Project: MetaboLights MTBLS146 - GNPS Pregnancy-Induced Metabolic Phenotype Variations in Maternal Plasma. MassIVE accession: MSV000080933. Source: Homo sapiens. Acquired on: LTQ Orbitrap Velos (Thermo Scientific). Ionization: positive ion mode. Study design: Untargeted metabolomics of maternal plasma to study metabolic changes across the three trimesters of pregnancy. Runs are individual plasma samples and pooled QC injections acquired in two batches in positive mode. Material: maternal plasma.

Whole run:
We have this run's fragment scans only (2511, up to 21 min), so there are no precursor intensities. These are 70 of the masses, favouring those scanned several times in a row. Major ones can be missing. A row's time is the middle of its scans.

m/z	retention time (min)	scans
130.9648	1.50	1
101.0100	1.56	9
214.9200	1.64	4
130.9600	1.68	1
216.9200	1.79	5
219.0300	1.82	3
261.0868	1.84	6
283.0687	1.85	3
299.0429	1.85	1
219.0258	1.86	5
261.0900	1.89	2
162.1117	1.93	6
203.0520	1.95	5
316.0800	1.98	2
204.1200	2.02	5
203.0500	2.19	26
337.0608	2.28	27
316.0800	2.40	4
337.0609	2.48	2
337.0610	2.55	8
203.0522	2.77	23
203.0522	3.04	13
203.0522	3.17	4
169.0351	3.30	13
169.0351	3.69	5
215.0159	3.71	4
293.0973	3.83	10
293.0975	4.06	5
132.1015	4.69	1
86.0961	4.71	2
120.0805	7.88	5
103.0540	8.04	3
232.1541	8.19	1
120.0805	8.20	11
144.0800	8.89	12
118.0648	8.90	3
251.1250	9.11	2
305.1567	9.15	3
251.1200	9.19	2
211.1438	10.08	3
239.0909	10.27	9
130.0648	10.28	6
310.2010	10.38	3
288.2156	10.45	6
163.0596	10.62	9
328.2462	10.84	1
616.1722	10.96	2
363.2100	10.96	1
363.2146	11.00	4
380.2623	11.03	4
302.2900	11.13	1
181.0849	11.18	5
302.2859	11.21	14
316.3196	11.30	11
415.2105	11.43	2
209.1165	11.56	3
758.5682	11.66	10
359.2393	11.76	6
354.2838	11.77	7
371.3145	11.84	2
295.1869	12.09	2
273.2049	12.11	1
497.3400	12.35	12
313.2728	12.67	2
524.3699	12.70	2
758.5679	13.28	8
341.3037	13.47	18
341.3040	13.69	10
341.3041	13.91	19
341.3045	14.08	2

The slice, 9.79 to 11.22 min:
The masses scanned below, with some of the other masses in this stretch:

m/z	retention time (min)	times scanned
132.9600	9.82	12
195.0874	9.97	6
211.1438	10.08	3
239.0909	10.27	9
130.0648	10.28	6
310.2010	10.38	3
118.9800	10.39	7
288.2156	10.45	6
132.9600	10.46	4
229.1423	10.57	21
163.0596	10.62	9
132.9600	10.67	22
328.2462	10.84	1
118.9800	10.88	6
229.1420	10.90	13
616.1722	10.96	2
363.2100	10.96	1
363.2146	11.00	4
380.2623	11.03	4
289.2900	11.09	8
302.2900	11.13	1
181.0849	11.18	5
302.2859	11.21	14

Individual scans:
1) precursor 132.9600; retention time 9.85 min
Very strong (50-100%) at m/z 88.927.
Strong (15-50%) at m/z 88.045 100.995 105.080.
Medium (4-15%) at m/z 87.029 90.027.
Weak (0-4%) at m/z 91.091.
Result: Likely inorganic or metal-containing ion. This scan alone may not settle the call.

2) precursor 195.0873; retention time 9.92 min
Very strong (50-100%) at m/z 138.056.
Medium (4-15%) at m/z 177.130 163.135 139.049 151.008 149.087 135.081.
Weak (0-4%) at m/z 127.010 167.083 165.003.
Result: Ion formula probably C8H11N4O2+.
Annotated peaks: 139.049 = C6H7N2O2+; 138.056 = C7H8NO2+

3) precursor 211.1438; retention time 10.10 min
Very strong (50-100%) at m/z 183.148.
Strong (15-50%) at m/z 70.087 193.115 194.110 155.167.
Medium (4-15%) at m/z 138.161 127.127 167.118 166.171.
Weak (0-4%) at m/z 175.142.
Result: Ion formula probably C11H19N2O2+. Much of the strong signal is not assigned to this ion.

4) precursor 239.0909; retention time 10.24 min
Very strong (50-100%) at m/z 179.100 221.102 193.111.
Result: Ion formula probably C12H15O5+. This scan alone may not settle the call. Much of the strong signal is not assigned to this ion.

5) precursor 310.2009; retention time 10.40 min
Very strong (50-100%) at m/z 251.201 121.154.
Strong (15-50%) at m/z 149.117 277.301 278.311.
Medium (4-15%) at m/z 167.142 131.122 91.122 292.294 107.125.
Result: Ion formula probably C15H29NNaO4+. This ion alone may not settle the call. Much of the strong signal is not assigned to this ion.

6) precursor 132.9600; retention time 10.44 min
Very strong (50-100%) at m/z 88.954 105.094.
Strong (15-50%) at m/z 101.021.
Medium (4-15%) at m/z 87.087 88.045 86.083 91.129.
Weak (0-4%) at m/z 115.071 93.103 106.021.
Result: Likely inorganic or metal-containing ion. This scan alone may not settle the call.

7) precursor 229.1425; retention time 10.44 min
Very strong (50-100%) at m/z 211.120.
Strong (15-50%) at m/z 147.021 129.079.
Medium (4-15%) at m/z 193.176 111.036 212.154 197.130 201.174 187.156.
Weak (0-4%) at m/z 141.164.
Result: Ion formula probably C12H21O4+. This scan alone may not settle the call. Much of the strong signal is not assigned to this ion.

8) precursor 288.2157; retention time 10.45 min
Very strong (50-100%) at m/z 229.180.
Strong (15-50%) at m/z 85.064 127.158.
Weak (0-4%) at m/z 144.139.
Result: Ion formula probably C15H30NO4+. This scan alone may not settle the call.
Annotated peaks: 229.180 = C13H25O3+; 85.064 = C5H9O+

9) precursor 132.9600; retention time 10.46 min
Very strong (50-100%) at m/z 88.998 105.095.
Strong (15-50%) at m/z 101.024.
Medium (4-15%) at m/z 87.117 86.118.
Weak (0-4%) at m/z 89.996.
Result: Likely inorganic or metal-containing ion. This scan alone may not settle the call.

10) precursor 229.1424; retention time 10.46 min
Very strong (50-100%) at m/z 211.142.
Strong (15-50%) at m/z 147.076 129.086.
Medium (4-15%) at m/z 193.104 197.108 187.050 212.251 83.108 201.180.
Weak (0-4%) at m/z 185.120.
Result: Ion formula probably C12H21O4+. This scan alone may not settle the call. Much of the strong signal is not assigned to this ion.

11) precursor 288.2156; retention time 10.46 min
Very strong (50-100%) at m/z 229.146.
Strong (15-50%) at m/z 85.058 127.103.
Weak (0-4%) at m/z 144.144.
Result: Ion formula probably C15H30NO4+. This scan alone may not settle the call.
Annotated peaks: 229.146 = C12H21O4+

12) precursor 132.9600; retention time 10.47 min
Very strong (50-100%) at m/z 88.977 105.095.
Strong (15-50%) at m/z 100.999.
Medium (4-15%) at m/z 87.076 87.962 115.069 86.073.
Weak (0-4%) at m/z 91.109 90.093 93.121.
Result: Likely inorganic or metal-containing ion. This scan alone may not settle the call.

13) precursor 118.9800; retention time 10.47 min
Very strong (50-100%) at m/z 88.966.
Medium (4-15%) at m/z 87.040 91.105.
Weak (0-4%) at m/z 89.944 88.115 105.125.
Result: Likely inorganic or metal-containing ion. This scan alone may not settle the call.

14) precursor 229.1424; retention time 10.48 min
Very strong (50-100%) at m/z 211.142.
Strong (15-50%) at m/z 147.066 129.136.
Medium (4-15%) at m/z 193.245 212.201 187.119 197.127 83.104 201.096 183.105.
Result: Ion formula probably C12H21O4+. This scan alone may not settle the call. Much of the strong signal is not assigned to this ion.

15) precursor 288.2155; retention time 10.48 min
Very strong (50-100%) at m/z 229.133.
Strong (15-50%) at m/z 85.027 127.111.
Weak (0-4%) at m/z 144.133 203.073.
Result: Ion formula probably C15H30NO4+. This scan alone may not settle the call.

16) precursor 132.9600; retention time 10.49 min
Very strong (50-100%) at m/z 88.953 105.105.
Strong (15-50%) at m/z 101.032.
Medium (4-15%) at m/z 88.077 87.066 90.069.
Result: Likely inorganic or metal-containing ion. This scan alone may not settle the call.

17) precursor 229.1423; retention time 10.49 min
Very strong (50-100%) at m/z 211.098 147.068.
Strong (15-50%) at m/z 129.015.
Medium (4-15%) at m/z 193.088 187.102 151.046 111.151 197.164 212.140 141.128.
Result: The ion is C12H21O4+. This scan alone may not settle the call. Much of the strong signal is not assigned to this ion.

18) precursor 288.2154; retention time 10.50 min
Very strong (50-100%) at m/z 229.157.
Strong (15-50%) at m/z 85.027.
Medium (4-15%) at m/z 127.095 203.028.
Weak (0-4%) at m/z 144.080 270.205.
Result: Ion formula probably C15H30NO4+. This scan alone may not settle the call. Much of the strong signal is not assigned to this ion.

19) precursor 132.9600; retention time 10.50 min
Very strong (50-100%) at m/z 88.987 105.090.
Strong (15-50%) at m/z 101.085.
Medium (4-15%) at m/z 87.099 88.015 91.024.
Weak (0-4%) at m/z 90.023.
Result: Likely inorganic or metal-containing ion. This scan alone may not settle the call.

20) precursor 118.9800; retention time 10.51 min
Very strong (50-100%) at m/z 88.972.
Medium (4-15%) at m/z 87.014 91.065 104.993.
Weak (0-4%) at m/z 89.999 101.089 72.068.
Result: Likely inorganic or metal-containing ion. This scan alone may not settle the call.

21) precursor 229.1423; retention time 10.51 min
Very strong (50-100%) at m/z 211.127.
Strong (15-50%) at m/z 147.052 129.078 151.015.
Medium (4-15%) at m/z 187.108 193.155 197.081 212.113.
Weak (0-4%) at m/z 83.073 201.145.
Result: Ion formula probably C12H21O4+. This scan alone may not settle the call. Much of the strong signal is not assigned to this ion.

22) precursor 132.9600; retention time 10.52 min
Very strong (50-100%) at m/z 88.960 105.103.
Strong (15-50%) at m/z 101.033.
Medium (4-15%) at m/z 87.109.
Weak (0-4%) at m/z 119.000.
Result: Likely inorganic or metal-containing ion. This scan alone may not settle the call.

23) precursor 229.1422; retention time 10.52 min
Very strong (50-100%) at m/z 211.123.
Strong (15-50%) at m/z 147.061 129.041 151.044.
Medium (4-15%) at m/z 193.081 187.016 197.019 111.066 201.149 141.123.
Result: Ion formula probably C12H21O4+. This scan alone may not settle the call. Much of the strong signal is not assigned to this ion.

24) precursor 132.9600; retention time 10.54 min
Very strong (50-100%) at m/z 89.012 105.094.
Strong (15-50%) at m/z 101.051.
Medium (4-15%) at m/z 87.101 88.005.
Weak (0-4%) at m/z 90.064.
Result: Likely inorganic or metal-containing ion. This scan alone may not settle the call.

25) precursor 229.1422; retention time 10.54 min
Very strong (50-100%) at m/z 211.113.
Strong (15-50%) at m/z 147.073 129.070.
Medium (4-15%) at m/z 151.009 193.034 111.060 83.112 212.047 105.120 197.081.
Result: Ion formula probably C12H21O4+. This scan alone may not settle the call. Much of the strong signal is not assigned to this ion.

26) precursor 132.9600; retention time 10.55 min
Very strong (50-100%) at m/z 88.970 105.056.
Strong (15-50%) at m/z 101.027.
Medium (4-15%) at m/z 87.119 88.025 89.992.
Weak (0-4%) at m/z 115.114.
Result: Likely inorganic or metal-containing ion. This scan alone may not settle the call.

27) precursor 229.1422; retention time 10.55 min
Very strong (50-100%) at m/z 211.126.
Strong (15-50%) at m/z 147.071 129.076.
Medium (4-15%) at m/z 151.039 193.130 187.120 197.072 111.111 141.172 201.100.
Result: Ion formula probably C12H21O4+. This scan alone may not settle the call. Much of the strong signal is not assigned to this ion.

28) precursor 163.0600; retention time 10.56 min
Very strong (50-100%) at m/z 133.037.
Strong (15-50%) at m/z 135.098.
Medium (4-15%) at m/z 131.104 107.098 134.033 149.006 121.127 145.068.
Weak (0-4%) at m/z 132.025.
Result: Ion formula probably C6H11O5+. This scan alone may not settle the call. Much of the strong signal is not assigned to this ion.

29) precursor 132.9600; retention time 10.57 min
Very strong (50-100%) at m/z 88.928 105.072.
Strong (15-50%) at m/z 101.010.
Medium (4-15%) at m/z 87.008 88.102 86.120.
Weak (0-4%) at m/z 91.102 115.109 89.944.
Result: Likely inorganic or metal-containing ion. This scan alone may not settle the call.

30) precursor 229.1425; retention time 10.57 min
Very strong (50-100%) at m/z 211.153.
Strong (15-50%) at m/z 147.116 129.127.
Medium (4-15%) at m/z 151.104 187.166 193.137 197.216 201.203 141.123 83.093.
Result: Ion formula probably C12H21O4+. This scan alone may not settle the call. Much of the strong signal is not assigned to this ion.

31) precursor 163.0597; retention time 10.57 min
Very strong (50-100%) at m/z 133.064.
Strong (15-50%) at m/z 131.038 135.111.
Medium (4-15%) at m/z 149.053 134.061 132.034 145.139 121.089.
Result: Ion formula probably C6H11O5+. This scan alone may not settle the call. Much of the strong signal is not assigned to this ion.

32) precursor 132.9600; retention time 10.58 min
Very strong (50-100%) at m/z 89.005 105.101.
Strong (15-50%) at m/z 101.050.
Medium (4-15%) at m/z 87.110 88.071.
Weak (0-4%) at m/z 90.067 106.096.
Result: Likely inorganic or metal-containing ion. This scan alone may not settle the call.

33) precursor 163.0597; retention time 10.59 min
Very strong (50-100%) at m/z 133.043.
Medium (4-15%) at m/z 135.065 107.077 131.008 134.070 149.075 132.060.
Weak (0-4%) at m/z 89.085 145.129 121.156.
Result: Ion formula probably C6H11O5+. This scan alone may not settle the call. Much of the strong signal is not assigned to this ion.

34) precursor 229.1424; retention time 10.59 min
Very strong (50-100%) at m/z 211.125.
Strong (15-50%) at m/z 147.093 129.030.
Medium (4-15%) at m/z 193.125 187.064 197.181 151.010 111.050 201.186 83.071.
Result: Ion formula probably C12H21O4+. This scan alone may not settle the call. Much of the strong signal is not assigned to this ion.

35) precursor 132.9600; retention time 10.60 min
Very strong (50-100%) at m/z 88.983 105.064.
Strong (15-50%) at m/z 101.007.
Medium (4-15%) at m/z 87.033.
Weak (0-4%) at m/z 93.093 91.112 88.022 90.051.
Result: Likely inorganic or metal-containing ion. This scan alone may not settle the call.

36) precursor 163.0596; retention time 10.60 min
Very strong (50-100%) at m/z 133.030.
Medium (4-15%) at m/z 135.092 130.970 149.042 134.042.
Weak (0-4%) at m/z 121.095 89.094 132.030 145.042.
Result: Ion formula probably C6H11O5+. This scan alone may not settle the call. Much of the strong signal is not assigned to this ion.

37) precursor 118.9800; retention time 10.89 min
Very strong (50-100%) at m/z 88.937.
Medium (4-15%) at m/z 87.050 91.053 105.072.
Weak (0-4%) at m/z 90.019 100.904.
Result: Likely inorganic or metal-containing ion. This scan alone may not settle the call.

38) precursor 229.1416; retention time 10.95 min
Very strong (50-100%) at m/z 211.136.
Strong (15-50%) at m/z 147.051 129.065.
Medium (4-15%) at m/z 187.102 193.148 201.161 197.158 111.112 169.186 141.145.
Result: Ion formula probably C12H21O4+. This scan alone may not settle the call. Much of the strong signal is not assigned to this ion.

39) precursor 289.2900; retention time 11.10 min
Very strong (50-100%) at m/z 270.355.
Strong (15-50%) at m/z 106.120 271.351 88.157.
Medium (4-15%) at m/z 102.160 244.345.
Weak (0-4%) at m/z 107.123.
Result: Ion formula probably C17H38NO2+. The selected precursor is its M+1 isotope peak.

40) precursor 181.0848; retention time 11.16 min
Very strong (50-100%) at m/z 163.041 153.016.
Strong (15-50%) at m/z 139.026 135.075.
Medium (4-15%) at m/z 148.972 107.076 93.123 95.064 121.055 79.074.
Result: Ion formula probably C10H13O3+. This scan alone may not settle the call. Much of the strong signal is not assigned to this ion.

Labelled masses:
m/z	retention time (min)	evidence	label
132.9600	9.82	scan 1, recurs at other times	probably an inorganic or metal-containing ion (perhaps background, or a peak's tail)
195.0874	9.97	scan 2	tentatively C8H11N4O2+
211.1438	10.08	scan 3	tentatively C11H19N2O2+ (the spectrum may be mixed)
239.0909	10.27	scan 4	tentatively C12H15O5+ (the spectrum may be mixed)
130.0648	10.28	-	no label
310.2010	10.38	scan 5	tentatively C15H29NNaO4+ (the spectrum may be mixed)
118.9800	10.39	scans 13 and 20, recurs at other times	probably an inorganic or metal-containing ion (perhaps background, or a peak's tail)
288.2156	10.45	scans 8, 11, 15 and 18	tentatively C15H30NO4+
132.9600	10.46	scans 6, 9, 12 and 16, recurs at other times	probably an inorganic or metal-containing ion (perhaps background, or a peak's tail)
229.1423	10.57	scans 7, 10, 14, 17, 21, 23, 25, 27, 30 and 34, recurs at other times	tentatively C12H21O4+ (the spectrum may be mixed) (perhaps background, or a peak's tail)
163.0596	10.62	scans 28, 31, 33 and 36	tentatively C6H11O5+ (the spectrum may be mixed)
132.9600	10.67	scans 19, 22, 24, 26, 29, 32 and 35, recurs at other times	probably an inorganic or metal-containing ion (perhaps background, or a peak's tail)
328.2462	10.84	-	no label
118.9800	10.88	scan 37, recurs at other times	probably an inorganic or metal-containing ion (perhaps background, or a peak's tail)
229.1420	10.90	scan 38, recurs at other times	tentatively C12H21O4+ (the spectrum may be mixed) (perhaps background, or a peak's tail)
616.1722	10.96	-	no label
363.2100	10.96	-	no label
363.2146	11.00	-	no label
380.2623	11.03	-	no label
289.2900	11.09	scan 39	perhaps an isotope peak of C17H38NO2+
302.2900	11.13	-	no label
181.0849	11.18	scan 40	tentatively C10H13O3+ (the spectrum may be mixed)
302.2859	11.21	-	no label